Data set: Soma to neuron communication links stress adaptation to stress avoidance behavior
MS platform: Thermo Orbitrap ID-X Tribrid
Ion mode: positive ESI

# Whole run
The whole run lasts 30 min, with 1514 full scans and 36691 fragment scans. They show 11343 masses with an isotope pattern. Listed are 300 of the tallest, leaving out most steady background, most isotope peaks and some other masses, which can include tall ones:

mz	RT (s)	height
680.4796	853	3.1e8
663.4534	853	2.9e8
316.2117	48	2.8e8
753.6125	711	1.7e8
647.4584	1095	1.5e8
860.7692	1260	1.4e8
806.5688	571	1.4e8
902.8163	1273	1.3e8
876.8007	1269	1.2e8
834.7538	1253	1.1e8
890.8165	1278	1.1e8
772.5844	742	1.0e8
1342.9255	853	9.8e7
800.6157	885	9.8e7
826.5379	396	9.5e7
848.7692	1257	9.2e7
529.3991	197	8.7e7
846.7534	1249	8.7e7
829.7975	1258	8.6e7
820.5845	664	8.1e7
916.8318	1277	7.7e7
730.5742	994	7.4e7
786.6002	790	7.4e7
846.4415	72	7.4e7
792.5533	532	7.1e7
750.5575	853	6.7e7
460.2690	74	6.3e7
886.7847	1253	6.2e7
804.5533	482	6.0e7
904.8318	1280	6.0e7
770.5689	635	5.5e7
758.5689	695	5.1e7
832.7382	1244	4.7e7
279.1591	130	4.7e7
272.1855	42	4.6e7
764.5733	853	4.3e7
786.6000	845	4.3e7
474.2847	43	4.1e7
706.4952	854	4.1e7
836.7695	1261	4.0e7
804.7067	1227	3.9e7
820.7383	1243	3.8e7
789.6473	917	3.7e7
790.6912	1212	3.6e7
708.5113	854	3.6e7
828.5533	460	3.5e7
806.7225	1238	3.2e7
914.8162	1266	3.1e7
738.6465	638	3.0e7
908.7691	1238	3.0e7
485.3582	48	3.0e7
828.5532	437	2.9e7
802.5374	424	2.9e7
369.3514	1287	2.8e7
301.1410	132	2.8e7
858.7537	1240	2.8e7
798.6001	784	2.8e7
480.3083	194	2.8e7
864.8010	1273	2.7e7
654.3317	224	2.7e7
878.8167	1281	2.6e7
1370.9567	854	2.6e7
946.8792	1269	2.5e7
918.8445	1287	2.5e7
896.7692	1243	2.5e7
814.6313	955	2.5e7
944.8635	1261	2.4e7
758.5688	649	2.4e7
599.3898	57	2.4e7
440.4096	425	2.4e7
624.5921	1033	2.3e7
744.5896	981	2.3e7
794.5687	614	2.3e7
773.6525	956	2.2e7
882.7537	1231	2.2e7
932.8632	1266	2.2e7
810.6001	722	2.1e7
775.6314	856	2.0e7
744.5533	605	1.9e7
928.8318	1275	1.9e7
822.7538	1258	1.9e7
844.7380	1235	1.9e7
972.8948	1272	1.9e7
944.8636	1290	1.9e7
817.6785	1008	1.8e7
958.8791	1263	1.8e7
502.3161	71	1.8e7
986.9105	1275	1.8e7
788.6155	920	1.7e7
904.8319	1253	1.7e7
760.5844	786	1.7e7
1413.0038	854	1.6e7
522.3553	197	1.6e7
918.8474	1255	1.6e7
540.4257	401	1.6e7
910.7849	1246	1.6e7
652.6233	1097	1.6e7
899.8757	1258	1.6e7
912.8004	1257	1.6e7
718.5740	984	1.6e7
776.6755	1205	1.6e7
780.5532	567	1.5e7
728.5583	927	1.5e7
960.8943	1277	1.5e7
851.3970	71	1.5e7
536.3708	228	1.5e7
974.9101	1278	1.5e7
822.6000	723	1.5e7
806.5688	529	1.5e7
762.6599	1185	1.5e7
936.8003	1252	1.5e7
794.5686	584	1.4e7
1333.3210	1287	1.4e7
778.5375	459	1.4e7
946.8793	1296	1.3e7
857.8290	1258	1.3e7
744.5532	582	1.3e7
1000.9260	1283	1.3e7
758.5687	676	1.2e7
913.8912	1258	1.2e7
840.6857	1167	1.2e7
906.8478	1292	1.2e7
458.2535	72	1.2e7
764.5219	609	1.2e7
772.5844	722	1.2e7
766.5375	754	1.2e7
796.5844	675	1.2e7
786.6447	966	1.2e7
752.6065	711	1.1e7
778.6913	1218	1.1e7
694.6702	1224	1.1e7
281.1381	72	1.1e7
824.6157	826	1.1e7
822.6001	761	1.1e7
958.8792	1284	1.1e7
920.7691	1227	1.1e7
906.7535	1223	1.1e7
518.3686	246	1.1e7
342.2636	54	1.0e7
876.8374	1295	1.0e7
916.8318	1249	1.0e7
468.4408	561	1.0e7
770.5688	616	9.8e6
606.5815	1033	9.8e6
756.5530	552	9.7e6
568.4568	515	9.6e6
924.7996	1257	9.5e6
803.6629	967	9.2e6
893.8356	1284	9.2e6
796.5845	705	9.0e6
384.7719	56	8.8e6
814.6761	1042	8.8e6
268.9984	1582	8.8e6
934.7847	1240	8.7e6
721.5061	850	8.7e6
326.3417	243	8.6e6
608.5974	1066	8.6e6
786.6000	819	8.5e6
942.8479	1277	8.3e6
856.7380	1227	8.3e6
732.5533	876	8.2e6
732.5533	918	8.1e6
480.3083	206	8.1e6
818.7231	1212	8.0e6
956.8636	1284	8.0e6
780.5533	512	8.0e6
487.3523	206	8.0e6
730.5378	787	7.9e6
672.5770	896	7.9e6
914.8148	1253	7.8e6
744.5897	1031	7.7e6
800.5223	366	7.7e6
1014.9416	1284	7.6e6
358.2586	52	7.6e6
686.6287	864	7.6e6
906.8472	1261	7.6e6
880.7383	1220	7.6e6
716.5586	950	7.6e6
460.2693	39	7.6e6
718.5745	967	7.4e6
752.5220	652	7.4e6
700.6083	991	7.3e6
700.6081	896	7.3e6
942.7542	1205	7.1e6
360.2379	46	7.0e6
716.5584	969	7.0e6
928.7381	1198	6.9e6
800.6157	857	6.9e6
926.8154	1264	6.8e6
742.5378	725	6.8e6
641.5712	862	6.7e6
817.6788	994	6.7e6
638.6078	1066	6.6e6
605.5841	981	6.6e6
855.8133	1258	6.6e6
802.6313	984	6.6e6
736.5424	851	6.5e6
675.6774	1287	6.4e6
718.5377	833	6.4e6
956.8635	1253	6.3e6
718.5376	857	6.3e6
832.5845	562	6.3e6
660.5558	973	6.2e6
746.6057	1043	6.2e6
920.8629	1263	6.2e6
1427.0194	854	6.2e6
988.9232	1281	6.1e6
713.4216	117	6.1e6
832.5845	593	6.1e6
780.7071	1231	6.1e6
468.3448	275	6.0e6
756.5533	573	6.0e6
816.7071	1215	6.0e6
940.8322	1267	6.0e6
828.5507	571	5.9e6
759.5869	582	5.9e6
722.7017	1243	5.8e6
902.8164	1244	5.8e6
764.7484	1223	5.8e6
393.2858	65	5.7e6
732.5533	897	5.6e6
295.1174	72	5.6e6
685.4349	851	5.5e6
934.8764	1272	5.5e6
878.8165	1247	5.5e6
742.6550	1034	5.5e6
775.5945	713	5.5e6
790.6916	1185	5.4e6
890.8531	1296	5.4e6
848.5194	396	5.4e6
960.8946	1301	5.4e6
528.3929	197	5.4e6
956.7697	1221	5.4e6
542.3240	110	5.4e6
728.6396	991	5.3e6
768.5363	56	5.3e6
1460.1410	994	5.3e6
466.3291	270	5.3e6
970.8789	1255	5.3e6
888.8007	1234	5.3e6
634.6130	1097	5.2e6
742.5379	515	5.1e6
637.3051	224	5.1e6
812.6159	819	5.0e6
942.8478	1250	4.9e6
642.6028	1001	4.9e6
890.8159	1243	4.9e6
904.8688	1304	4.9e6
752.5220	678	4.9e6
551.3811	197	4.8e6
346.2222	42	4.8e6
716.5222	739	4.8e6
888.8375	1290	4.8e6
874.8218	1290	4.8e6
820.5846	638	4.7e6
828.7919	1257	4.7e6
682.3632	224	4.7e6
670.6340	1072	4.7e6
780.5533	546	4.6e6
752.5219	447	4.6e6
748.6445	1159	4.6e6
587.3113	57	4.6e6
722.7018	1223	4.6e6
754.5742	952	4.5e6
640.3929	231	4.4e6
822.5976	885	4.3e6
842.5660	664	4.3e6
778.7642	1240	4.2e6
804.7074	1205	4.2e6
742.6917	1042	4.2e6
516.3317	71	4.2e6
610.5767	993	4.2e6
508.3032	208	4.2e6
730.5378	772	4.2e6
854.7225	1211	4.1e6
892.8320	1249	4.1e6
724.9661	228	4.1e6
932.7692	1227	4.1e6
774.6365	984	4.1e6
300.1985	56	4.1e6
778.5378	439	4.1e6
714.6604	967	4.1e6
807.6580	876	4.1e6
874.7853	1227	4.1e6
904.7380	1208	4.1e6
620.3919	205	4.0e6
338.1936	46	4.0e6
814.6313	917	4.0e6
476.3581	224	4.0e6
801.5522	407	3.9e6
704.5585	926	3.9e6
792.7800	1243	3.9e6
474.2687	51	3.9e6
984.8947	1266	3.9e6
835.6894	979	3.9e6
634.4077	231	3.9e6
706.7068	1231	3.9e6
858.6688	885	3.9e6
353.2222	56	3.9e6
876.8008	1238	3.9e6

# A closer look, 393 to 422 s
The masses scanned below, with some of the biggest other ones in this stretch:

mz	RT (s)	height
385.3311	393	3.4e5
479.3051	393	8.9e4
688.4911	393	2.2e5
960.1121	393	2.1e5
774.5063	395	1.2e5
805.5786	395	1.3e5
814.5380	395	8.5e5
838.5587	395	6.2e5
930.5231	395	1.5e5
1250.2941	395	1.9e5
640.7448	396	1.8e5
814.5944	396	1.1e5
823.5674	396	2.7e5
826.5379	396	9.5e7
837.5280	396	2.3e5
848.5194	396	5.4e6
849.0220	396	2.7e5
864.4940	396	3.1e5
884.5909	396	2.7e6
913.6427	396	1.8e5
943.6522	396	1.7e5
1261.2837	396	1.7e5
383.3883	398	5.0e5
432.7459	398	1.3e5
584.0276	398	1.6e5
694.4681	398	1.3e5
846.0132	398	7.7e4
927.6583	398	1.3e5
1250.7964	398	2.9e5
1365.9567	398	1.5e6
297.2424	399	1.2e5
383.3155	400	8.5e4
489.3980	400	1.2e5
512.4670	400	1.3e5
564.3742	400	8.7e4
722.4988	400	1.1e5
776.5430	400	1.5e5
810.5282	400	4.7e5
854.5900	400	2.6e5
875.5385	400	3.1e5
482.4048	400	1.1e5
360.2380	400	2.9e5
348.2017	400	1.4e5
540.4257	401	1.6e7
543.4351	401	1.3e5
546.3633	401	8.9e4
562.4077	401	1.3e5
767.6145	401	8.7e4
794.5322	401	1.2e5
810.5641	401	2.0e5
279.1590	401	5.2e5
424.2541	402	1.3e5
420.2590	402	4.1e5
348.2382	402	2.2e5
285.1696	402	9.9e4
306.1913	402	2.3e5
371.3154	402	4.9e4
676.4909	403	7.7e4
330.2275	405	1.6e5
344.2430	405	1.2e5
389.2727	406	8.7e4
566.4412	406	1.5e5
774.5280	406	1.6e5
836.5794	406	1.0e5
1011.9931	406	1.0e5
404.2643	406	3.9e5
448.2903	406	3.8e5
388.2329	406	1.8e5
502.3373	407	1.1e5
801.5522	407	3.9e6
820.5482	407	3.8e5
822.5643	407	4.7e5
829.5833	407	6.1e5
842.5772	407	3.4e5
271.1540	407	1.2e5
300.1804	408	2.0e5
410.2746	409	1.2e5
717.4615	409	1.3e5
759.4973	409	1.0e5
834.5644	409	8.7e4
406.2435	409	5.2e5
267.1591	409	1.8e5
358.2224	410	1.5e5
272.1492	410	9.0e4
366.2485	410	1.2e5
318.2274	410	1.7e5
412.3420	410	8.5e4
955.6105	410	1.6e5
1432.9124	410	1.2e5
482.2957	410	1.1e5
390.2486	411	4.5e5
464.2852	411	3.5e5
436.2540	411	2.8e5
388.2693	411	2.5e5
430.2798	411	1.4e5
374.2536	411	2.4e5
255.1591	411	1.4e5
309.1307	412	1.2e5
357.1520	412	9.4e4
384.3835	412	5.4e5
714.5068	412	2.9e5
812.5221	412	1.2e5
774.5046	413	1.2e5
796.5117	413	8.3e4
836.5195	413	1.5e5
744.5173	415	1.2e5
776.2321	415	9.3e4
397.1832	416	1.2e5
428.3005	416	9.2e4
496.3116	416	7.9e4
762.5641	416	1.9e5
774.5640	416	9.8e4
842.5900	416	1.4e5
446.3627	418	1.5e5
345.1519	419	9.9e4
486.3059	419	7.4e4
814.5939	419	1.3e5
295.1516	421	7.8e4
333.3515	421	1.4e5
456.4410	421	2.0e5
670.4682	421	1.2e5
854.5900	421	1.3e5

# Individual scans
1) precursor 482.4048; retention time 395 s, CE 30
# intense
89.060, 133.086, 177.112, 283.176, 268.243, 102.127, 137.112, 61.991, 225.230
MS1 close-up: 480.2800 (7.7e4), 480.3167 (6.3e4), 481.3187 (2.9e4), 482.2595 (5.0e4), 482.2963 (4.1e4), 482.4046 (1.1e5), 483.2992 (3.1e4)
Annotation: Ion formula C25H56NO7+; adduct and structure open. Estimated probability 0.98.

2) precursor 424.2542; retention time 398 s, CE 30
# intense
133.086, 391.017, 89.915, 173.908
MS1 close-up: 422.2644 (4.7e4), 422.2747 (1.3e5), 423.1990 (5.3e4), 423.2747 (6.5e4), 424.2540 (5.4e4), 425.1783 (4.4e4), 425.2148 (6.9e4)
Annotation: Tentative composition C19H38NO9+. This ion alone may not settle the call. Much of the strong signal is not assigned to this ion.

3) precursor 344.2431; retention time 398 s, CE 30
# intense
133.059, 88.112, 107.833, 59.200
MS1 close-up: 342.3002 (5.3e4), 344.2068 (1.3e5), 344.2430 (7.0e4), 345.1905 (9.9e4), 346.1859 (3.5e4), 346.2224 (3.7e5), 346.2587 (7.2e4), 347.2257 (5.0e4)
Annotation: Ion formula C18H34NO5+; adduct and structure open. A better scan would help confirm this. Much of the strong signal is not assigned to this ion. The spectrum may be mixed.

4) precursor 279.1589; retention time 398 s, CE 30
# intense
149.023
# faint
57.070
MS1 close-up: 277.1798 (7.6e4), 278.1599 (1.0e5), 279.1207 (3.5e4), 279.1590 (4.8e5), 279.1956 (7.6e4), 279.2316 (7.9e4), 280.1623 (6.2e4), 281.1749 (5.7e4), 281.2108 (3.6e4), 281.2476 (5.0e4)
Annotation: Ion formula C16H23O4+; adduct and structure open. Estimated probability 0.98. Class: Benzene and substituted derivatives. A better scan would help confirm this.
Peaks: 149.023: C8H5O3+
Structure candidates for C16H22O4 [M+H]+, most likely first: Dibutyl phthalate, CCCCOC(=O)c1ccccc1C(=O)OCCCC (0.23); Diisobutyl phthalate, CC(C)COC(=O)c1ccccc1C(=O)OCC(C)C (0.11); Octyl hydrogen phthalate, CCCCCCCCOC(=O)c1ccccc1C(=O)O (0.08); not listed (0.58)

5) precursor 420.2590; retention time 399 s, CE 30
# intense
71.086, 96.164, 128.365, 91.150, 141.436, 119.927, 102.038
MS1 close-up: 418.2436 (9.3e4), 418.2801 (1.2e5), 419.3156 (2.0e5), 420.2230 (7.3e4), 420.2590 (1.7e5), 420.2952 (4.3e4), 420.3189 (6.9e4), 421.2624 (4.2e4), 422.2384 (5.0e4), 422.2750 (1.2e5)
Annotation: Tentative composition C20H38NO8+. A better scan would help confirm this. Much of the strong signal is not assigned to this ion. The spectrum may be mixed.

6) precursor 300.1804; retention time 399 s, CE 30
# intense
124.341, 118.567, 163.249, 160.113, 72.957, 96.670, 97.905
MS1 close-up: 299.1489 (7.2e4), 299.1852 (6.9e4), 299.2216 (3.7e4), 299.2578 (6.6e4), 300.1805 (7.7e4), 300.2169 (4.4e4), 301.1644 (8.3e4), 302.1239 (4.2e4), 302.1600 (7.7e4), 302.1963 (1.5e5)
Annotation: Tentative composition C15H26NO5+. This ion alone may not settle the call. Much of the strong signal is not assigned to this ion.

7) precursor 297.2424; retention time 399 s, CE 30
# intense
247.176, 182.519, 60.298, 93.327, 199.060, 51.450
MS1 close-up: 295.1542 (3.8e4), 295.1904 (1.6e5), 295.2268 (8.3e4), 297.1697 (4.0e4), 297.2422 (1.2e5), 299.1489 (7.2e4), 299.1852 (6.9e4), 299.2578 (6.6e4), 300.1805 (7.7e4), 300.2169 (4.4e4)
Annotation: Ion formula C18H33O3+; adduct and structure open. A better scan would help confirm this. Much of the strong signal is not assigned to this ion.

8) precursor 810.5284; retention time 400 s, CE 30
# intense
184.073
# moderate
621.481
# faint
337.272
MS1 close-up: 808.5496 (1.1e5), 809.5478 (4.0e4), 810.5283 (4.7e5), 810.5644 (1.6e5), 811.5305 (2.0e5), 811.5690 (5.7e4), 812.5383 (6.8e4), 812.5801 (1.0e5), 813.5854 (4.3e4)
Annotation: C44H77NO10P+; most likely C44H76NO10P as [M+H]+. No structure assigned. Estimated probability 0.86.
Peaks: 184.073: C5H15NO4P+

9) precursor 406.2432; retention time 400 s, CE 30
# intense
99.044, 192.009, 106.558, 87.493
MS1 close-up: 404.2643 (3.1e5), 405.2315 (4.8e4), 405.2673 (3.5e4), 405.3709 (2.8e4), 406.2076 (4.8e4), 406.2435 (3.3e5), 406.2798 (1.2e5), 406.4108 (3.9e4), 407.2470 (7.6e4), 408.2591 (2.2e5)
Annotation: Tentative composition C19H36NO8+. A better scan would help confirm this.

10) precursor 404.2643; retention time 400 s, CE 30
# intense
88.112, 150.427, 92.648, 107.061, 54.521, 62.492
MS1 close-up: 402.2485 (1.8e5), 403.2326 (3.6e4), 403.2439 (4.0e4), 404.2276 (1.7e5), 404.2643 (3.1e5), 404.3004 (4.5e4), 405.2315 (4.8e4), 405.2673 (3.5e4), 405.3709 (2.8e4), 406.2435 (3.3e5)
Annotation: Tentative composition C20H38NO7+. This ion alone may not settle the call. Much of the strong signal is not assigned to this ion.

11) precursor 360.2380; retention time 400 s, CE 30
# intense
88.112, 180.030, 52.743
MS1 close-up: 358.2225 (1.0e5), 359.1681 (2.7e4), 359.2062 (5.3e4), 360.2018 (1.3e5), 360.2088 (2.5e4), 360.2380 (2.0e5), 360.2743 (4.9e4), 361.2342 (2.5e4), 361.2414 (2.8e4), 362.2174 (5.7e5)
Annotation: Tentative composition C18H34NO6+. A better scan would help confirm this. The spectrum may be mixed.

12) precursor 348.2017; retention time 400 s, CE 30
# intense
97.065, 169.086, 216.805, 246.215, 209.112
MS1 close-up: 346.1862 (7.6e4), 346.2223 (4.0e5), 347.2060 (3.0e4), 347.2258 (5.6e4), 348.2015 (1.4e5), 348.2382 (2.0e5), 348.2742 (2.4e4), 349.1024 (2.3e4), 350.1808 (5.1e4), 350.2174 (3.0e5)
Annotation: Tentative composition C16H30NO7+. This ion alone may not settle the call. Much of the strong signal is not assigned to this ion. The spectrum may be mixed.

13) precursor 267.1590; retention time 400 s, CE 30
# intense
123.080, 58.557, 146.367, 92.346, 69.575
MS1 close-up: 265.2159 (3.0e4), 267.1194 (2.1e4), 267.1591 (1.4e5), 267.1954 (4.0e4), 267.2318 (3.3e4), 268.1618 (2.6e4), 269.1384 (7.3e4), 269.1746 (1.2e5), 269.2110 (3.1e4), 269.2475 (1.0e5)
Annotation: Ion formula C15H23O4+; adduct and structure open. A better scan would help confirm this. Much of the strong signal is not assigned to this ion.

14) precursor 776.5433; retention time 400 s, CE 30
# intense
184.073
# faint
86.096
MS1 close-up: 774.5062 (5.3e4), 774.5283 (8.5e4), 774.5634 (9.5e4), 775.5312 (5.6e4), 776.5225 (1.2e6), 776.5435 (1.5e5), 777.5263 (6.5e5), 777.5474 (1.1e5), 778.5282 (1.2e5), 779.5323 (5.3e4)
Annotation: A weak lead: PS 35:1, C41H78NO10P, [M+H]+. Estimated probability 0.68. The spectrum may be mixed.
Peaks: 184.073: C5H15NO4P+

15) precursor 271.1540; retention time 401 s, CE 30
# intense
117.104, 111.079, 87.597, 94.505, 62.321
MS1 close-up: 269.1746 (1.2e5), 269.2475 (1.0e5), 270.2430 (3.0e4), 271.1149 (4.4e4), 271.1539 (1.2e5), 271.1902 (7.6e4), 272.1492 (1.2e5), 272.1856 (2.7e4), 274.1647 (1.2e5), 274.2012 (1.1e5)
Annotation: Tentative composition C14H23O5+. This ion alone may not settle the call. Much of the strong signal is not assigned to this ion. The spectrum may be mixed.

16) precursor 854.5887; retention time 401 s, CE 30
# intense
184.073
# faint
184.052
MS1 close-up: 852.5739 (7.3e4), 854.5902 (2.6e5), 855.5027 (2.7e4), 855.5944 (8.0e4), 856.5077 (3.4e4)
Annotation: A weak lead: PS 41:4, C47H84NO10P, [M+H]+. A better scan would help confirm this. Estimated probability 0.67.
Peaks: 184.073: C5H15NO4P+

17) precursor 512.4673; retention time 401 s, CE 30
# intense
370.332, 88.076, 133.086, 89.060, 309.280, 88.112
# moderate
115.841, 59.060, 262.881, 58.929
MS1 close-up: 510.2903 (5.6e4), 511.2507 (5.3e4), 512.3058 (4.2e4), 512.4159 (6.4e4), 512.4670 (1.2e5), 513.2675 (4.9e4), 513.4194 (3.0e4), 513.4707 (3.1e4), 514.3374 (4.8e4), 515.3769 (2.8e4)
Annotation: Tentative composition C31H62NO4+.

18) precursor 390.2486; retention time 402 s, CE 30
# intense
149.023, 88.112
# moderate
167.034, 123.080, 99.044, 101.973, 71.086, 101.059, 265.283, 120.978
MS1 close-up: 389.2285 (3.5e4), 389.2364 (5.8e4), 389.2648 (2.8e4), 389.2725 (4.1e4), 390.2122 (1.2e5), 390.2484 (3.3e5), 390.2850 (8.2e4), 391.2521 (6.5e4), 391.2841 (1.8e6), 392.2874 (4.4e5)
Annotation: By mass alone: 99.044 C5H7O2+, 88.112 C5H14N+, 71.086 C5H11+.

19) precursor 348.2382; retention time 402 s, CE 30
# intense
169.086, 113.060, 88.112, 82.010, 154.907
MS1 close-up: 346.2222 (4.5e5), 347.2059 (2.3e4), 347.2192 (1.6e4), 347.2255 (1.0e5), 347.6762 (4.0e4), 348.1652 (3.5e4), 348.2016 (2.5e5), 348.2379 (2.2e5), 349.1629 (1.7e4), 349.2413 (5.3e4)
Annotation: Tentative composition C17H34NO6+. This ion alone may not settle the call. Estimated probability 0.73. The spectrum may be mixed.
Peaks: 88.112: C5H14N+; 113.060: C6H9O2+; 169.086: C9H13O3+

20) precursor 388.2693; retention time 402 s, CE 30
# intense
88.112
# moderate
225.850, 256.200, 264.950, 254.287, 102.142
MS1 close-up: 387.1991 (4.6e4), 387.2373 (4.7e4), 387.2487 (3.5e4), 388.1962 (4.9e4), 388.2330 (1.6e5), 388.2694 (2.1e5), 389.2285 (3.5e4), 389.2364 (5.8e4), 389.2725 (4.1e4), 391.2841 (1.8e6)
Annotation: By mass alone: 88.112 C5H14N+. Tentative formulas, best first: C20H38NO6+ 0.17. The spectrum may be mixed.

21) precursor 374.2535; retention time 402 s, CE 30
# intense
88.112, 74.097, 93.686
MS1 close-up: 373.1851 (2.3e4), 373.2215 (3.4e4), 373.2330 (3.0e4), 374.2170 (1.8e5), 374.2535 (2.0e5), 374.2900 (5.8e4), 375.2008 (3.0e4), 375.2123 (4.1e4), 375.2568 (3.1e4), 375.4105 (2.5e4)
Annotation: Tentative composition C19H36NO6+. Estimated probability 0.57. The spectrum may be mixed.
Peaks: 74.097: C4H12N+; 88.112: C5H14N+

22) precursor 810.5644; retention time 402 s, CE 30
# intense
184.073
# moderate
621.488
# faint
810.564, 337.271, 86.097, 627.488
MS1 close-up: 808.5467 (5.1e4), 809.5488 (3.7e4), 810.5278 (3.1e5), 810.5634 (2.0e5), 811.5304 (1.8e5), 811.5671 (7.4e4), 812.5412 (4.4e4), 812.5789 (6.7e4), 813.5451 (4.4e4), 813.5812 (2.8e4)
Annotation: Tentative composition C45H81NO9P+. Estimated probability 0.59. The spectrum may be mixed.
Peaks: 184.073: C5H15NO4P+; 810.564: C45H81NO9P+ (precursor)

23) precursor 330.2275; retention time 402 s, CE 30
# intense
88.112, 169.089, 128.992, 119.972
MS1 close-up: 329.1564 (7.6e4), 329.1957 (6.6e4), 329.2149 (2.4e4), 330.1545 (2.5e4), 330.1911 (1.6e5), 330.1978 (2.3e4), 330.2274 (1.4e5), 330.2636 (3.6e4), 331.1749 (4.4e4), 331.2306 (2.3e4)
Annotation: Tentative composition C17H32NO5+. Estimated probability 0.59. The spectrum may be mixed.
Peaks: 88.112: C5H14N+; 169.089: C12H11N+•

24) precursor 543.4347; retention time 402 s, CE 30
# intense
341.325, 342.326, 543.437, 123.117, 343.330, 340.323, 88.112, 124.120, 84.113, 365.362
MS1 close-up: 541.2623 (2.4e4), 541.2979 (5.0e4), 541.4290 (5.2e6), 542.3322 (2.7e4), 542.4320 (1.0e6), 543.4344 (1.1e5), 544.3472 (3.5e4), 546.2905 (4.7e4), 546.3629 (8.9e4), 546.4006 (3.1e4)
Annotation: By mass alone: 123.117 C9H15+, 88.112 C5H14N+.

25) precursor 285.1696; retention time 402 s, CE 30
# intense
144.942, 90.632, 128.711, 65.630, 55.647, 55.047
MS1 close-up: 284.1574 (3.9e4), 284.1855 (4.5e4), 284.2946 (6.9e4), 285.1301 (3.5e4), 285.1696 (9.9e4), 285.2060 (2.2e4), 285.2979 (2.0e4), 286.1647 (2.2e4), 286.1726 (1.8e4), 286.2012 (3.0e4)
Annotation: Tentative composition C15H25O5+. This ion alone may not settle the call. Much of the strong signal is not assigned to this ion.

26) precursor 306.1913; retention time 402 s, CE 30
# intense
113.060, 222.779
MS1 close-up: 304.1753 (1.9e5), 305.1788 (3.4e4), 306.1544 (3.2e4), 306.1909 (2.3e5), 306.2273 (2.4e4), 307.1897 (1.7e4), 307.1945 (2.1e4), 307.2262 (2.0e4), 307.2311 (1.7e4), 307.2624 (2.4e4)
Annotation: Tentative composition C14H28NO6+. This ion alone may not settle the call. Estimated probability 0.83.
Peaks: 113.060: C6H9O2+

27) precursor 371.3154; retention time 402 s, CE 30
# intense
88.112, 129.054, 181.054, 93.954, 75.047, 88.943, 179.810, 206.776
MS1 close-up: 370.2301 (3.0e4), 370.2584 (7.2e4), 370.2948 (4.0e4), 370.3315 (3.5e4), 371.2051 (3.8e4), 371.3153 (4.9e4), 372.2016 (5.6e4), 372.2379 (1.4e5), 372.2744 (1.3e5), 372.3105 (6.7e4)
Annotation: Tentative composition C22H43O4+. May be an in-source fragment. Much of the strong signal is not assigned to this ion. The spectrum may be mixed.

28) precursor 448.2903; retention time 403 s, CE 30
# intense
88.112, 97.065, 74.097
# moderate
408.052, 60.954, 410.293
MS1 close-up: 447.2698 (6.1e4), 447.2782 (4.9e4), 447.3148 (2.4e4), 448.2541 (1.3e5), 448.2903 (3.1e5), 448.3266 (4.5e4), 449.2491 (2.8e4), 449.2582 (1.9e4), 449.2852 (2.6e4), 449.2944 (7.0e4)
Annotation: By mass alone: 97.065 C6H9O+, 88.112 C5H14N+, 74.097 C4H12N+. Tentative formulas, best first: C22H42NO8+ 0.64.

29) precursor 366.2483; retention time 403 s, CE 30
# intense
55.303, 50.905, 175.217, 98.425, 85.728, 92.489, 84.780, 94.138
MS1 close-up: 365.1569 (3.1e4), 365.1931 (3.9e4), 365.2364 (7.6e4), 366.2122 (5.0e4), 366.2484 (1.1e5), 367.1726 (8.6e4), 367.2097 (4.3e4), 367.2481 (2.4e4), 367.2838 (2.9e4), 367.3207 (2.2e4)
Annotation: Tentative composition C17H36NO7+. This ion alone may not settle the call. Much of the strong signal is not assigned to this ion.

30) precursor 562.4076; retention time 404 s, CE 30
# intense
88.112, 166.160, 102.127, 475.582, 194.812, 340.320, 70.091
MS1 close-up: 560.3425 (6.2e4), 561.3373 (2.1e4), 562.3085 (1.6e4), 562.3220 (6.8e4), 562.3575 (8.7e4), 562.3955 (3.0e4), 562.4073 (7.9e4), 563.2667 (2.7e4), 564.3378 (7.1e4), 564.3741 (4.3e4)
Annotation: C31H57NNaO6+; most likely C31H57NO6 as [M+Na]+. No structure assigned. This ion alone may not settle the call. Estimated probability 0.89. The spectrum may be mixed.
Peaks: 88.112: C5H14N+; 102.127: C6H16N+; 340.320: C21H42NO2+

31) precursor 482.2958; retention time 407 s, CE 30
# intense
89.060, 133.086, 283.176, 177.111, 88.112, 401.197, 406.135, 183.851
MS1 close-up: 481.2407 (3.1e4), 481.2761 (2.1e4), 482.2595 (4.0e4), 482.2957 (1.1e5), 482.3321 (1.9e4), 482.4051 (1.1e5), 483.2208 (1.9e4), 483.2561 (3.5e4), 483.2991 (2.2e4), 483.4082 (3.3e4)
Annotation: Ion formula C22H44NO10+; adduct and structure open. Estimated probability 0.97.
Peaks: 88.112: C5H14N+; 89.060: C4H9O2+; 133.086: C6H13O3+; 177.111: C8H17O4+

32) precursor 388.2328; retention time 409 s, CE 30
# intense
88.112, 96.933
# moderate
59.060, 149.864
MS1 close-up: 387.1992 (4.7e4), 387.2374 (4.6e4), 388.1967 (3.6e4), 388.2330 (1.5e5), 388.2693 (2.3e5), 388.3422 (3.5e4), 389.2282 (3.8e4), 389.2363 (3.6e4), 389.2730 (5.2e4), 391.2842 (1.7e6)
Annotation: Tentative composition C19H34NO7+. A better scan would help confirm this. Estimated probability 0.84. The spectrum may be mixed.
Peaks: 88.112: C5H14N+

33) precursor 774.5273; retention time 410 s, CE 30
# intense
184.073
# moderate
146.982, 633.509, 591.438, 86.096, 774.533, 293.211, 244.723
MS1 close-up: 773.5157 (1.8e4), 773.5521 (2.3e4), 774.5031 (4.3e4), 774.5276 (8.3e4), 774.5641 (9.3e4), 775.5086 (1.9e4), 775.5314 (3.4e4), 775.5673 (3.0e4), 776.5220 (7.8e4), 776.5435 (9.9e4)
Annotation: Tentative composition C41H77NO10P+. Estimated probability 0.67. The spectrum may be mixed.
Peaks: 86.096: C5H12N+; 184.073: C5H15NO4P+; 293.211: C18H29O3+; 591.438: C32H64O7P+; 633.509: C39H69O6+; 774.533: C41H77NO10P+ (precursor)

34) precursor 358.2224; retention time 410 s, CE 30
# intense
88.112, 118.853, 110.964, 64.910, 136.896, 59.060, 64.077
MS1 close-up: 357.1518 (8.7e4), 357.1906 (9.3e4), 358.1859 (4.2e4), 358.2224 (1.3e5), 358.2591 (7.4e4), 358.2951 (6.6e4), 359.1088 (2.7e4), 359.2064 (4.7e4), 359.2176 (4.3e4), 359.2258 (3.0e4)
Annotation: Tentative composition C18H32NO6+. A better scan would help confirm this. Much of the strong signal is not assigned to this ion. The spectrum may be mixed.

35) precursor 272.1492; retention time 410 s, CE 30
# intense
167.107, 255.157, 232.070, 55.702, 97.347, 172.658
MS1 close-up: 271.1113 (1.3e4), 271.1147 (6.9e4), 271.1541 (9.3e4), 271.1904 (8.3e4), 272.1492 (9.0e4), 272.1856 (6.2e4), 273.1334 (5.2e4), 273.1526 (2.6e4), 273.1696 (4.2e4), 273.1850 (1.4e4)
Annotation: Tentative composition C13H22NO5+. A better scan would help confirm this. Much of the strong signal is not assigned to this ion.

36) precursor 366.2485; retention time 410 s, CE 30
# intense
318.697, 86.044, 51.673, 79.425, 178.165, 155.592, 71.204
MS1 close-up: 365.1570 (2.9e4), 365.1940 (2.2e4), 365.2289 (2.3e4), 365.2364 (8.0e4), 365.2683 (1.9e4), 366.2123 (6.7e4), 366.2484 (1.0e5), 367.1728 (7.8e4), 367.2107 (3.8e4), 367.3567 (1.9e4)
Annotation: Tentative composition C17H36NO7+. This ion alone may not settle the call. Much of the strong signal is not assigned to this ion.

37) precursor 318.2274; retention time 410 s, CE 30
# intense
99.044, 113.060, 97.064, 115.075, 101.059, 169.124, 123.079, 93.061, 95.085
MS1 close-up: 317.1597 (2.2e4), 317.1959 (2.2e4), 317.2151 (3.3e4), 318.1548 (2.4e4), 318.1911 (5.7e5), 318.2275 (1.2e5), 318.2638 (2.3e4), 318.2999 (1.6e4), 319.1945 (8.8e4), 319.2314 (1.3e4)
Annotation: Tentative composition C16H32NO5+. Estimated probability 0.83. The spectrum may be mixed.
Peaks: 95.085: C7H11+; 97.064: C6H9O+; 99.044: C5H7O2+; 101.059: C5H9O2+; 113.060: C6H9O2+; 115.075: C6H11O2+; 123.079: C8H11O+

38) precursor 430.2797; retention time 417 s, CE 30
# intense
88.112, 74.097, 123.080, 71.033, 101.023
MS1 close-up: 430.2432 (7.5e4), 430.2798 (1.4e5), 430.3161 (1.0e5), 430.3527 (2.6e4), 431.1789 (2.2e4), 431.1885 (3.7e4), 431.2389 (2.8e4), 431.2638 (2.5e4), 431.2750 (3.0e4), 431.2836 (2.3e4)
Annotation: Tentative formulas, best first: C22H40NO7+ 0.87. Under C22H40NO7+: assigned product ions: 123.080 C8H11O+, 101.023 C4H5O3+. The spectrum may be mixed.

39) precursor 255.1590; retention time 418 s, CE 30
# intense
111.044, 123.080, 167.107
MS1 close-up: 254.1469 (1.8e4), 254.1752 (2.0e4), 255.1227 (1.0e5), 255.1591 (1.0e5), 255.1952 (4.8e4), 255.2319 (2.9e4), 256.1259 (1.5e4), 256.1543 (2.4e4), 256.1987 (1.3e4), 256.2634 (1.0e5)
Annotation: Tentative composition C14H23O4+. Estimated probability 0.89. The spectrum may be mixed.
Peaks: 111.044: C6H7O2+; 123.080: C8H11O+

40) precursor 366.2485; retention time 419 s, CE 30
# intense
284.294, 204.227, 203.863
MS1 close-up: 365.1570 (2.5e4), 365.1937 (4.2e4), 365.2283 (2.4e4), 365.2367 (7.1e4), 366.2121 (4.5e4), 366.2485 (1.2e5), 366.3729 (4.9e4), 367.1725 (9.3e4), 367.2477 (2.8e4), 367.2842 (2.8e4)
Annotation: Tentative composition C17H36NO7+. This ion alone may not settle the call. The spectrum may be mixed.

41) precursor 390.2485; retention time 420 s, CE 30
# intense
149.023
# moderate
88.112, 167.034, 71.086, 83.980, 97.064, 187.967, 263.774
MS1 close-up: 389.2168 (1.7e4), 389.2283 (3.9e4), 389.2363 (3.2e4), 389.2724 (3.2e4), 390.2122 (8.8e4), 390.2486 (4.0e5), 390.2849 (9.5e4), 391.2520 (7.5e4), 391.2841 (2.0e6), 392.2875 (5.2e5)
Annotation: By mass alone: 97.064 C6H9O+, 88.112 C5H14N+, 71.086 C5H11+.

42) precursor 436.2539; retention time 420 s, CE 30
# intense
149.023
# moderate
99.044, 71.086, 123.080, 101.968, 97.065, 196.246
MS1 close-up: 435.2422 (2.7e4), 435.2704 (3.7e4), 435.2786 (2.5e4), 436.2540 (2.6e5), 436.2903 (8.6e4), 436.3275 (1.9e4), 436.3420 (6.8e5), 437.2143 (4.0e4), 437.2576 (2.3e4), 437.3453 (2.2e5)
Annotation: Tentative composition C20H38NO9+. This spectrum alone may not be enough to confirm it. Estimated probability 0.65. The spectrum may be mixed.
Peaks: 71.086: C5H11+; 97.065: C6H9O+; 99.044: C5H7O2+; 123.080: C8H11O+; 149.023: C8H5O3+

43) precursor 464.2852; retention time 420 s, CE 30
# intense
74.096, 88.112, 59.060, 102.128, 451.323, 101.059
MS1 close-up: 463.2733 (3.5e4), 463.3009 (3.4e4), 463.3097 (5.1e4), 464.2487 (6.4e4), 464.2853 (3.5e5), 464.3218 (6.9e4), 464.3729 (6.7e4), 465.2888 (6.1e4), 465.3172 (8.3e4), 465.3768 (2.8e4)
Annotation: Tentative composition C22H42NO9+. This ion alone may not settle the call. Estimated probability 0.73.
Peaks: 74.096: C4H12N+; 88.112: C5H14N+; 101.059: C5H9O2+; 102.128: C6H16N+

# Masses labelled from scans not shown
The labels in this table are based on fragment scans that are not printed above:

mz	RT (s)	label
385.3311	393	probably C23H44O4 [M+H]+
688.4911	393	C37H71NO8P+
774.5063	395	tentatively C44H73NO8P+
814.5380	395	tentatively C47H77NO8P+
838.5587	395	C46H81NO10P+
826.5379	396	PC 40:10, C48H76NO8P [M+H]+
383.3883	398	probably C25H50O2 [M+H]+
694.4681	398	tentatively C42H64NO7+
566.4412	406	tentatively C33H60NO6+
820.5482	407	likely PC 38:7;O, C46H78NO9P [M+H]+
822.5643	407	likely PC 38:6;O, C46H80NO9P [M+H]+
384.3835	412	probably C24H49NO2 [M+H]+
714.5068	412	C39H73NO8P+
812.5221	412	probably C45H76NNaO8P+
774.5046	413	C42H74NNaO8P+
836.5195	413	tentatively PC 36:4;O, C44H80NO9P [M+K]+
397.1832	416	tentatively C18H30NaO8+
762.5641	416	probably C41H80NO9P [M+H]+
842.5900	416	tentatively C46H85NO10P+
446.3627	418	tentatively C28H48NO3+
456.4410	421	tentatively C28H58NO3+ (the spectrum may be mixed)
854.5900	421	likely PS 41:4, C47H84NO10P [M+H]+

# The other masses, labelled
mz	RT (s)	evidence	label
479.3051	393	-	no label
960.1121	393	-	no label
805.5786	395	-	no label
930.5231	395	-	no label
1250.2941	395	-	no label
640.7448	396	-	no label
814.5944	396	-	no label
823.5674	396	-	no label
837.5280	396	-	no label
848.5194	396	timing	probably [M+Na]+ of the molecule that gives 826.5379 (PC 40:10)
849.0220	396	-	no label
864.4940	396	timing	probably [M+K]+ of the molecule that gives 826.5379 (PC 40:10)
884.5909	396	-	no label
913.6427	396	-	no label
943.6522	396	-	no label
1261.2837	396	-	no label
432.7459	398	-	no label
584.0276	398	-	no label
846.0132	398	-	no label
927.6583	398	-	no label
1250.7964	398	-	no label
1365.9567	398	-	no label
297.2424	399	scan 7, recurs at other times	probably C18H33O3+ (the spectrum may be mixed) (perhaps background, or a peak's tail)
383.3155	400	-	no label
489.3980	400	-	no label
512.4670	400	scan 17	tentatively C31H62NO4+
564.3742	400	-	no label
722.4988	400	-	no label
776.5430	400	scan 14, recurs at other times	tentatively PS 35:1, C41H78NO10P [M+H]+ (the spectrum may be mixed) (perhaps background, or a peak's tail)
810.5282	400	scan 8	probably C44H76NO10P [M+H]+
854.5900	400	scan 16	tentatively PS 41:4, C47H84NO10P [M+H]+
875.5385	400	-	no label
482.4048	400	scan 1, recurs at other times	C25H56NO7+ (perhaps background, or a peak's tail)
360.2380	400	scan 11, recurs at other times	tentatively C18H34NO6+ (the spectrum may be mixed) (perhaps background, or a peak's tail)
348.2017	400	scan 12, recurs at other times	tentatively C16H30NO7+ (the spectrum may be mixed) (perhaps background, or a peak's tail)
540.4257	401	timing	probably [M+H]+ of the molecule that gives 562.4077 (C31H57NO6)
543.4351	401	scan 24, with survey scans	probably an isotope peak of 540.4257
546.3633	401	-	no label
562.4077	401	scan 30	probably C31H57NO6 [M+Na]+ (the spectrum may be mixed)
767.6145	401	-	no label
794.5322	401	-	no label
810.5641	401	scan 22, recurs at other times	tentatively C45H81NO9P+ (the spectrum may be mixed) (perhaps background, or a peak's tail)
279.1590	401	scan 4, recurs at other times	probably C16H23O4+ (perhaps background, or a peak's tail)
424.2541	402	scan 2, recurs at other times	tentatively C19H38NO9+ (the spectrum may be mixed) (perhaps background, or a peak's tail)
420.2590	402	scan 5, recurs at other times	tentatively C20H38NO8+ (the spectrum may be mixed) (perhaps background, or a peak's tail)
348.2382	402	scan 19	tentatively C17H34NO6+ (the spectrum may be mixed)
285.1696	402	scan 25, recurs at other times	tentatively C15H25O5+ (the spectrum may be mixed) (perhaps background, or a peak's tail)
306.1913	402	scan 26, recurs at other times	tentatively C14H28NO6+ (perhaps background, or a peak's tail)
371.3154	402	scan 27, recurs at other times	tentatively C22H43O4+ (the spectrum may be mixed) (perhaps background, or a peak's tail)
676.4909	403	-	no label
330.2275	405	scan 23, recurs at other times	tentatively C17H32NO5+ (the spectrum may be mixed) (perhaps background, or a peak's tail)
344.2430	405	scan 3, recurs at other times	probably C18H34NO5+ (the spectrum may be mixed) (perhaps background, or a peak's tail)
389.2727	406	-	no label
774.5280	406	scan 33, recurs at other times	tentatively C41H77NO10P+ (the spectrum may be mixed) (perhaps background, or a peak's tail)
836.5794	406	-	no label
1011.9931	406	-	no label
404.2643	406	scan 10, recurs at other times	tentatively C20H38NO7+ (the spectrum may be mixed) (perhaps background, or a peak's tail)
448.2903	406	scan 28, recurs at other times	no label (perhaps background, or a peak's tail)
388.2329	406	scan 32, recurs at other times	tentatively C19H34NO7+ (the spectrum may be mixed) (perhaps background, or a peak's tail)
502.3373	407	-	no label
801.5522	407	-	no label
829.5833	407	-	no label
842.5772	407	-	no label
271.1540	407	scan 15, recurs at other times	tentatively C14H23O5+ (the spectrum may be mixed) (perhaps background, or a peak's tail)
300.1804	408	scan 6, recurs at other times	tentatively C15H26NO5+ (the spectrum may be mixed) (perhaps background, or a peak's tail)
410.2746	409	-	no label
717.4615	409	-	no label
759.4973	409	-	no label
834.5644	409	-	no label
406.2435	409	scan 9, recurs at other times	tentatively C19H36NO8+ (perhaps background, or a peak's tail)
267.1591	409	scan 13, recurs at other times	probably C15H23O4+ (the spectrum may be mixed) (perhaps background, or a peak's tail)
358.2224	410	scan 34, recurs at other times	tentatively C18H32NO6+ (the spectrum may be mixed) (perhaps background, or a peak's tail)
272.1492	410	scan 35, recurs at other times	tentatively C13H22NO5+ (the spectrum may be mixed) (perhaps background, or a peak's tail)
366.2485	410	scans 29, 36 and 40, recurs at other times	tentatively C17H36NO7+ (the spectrum may be mixed) (perhaps background, or a peak's tail)
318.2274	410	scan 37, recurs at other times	tentatively C16H32NO5+ (the spectrum may be mixed) (perhaps background, or a peak's tail)
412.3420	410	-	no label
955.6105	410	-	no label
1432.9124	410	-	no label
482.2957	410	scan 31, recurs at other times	C22H44NO10+ (perhaps background, or a peak's tail)
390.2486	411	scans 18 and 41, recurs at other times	no label (perhaps background, or a peak's tail)
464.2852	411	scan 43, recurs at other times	tentatively C22H42NO9+ (perhaps background, or a peak's tail)
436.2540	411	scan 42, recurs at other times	tentatively C20H38NO9+ (the spectrum may be mixed) (perhaps background, or a peak's tail)
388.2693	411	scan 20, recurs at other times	no label (perhaps background, or a peak's tail)
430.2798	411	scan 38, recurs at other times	no label (perhaps background, or a peak's tail)
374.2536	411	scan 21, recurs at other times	tentatively C19H36NO6+ (the spectrum may be mixed) (perhaps background, or a peak's tail)
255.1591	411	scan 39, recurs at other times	tentatively C14H23O4+ (the spectrum may be mixed) (perhaps background, or a peak's tail)
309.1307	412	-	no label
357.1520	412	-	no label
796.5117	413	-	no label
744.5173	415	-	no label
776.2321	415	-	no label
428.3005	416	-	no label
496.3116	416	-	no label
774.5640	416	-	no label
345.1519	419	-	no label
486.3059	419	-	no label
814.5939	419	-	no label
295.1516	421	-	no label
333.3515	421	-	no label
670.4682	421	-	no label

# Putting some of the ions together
- At 396 s, 3 masses probably come from one molecule, PC 40:10 (C48H76NO8P): 826.5379 [M+H]+, 848.5194 [M+Na]+ and 864.4940 [M+K]+.
- At 401 s, 2 masses probably come from one molecule, C31H57NO6: 562.4077 [M+Na]+ and 540.4257 [M+H]+.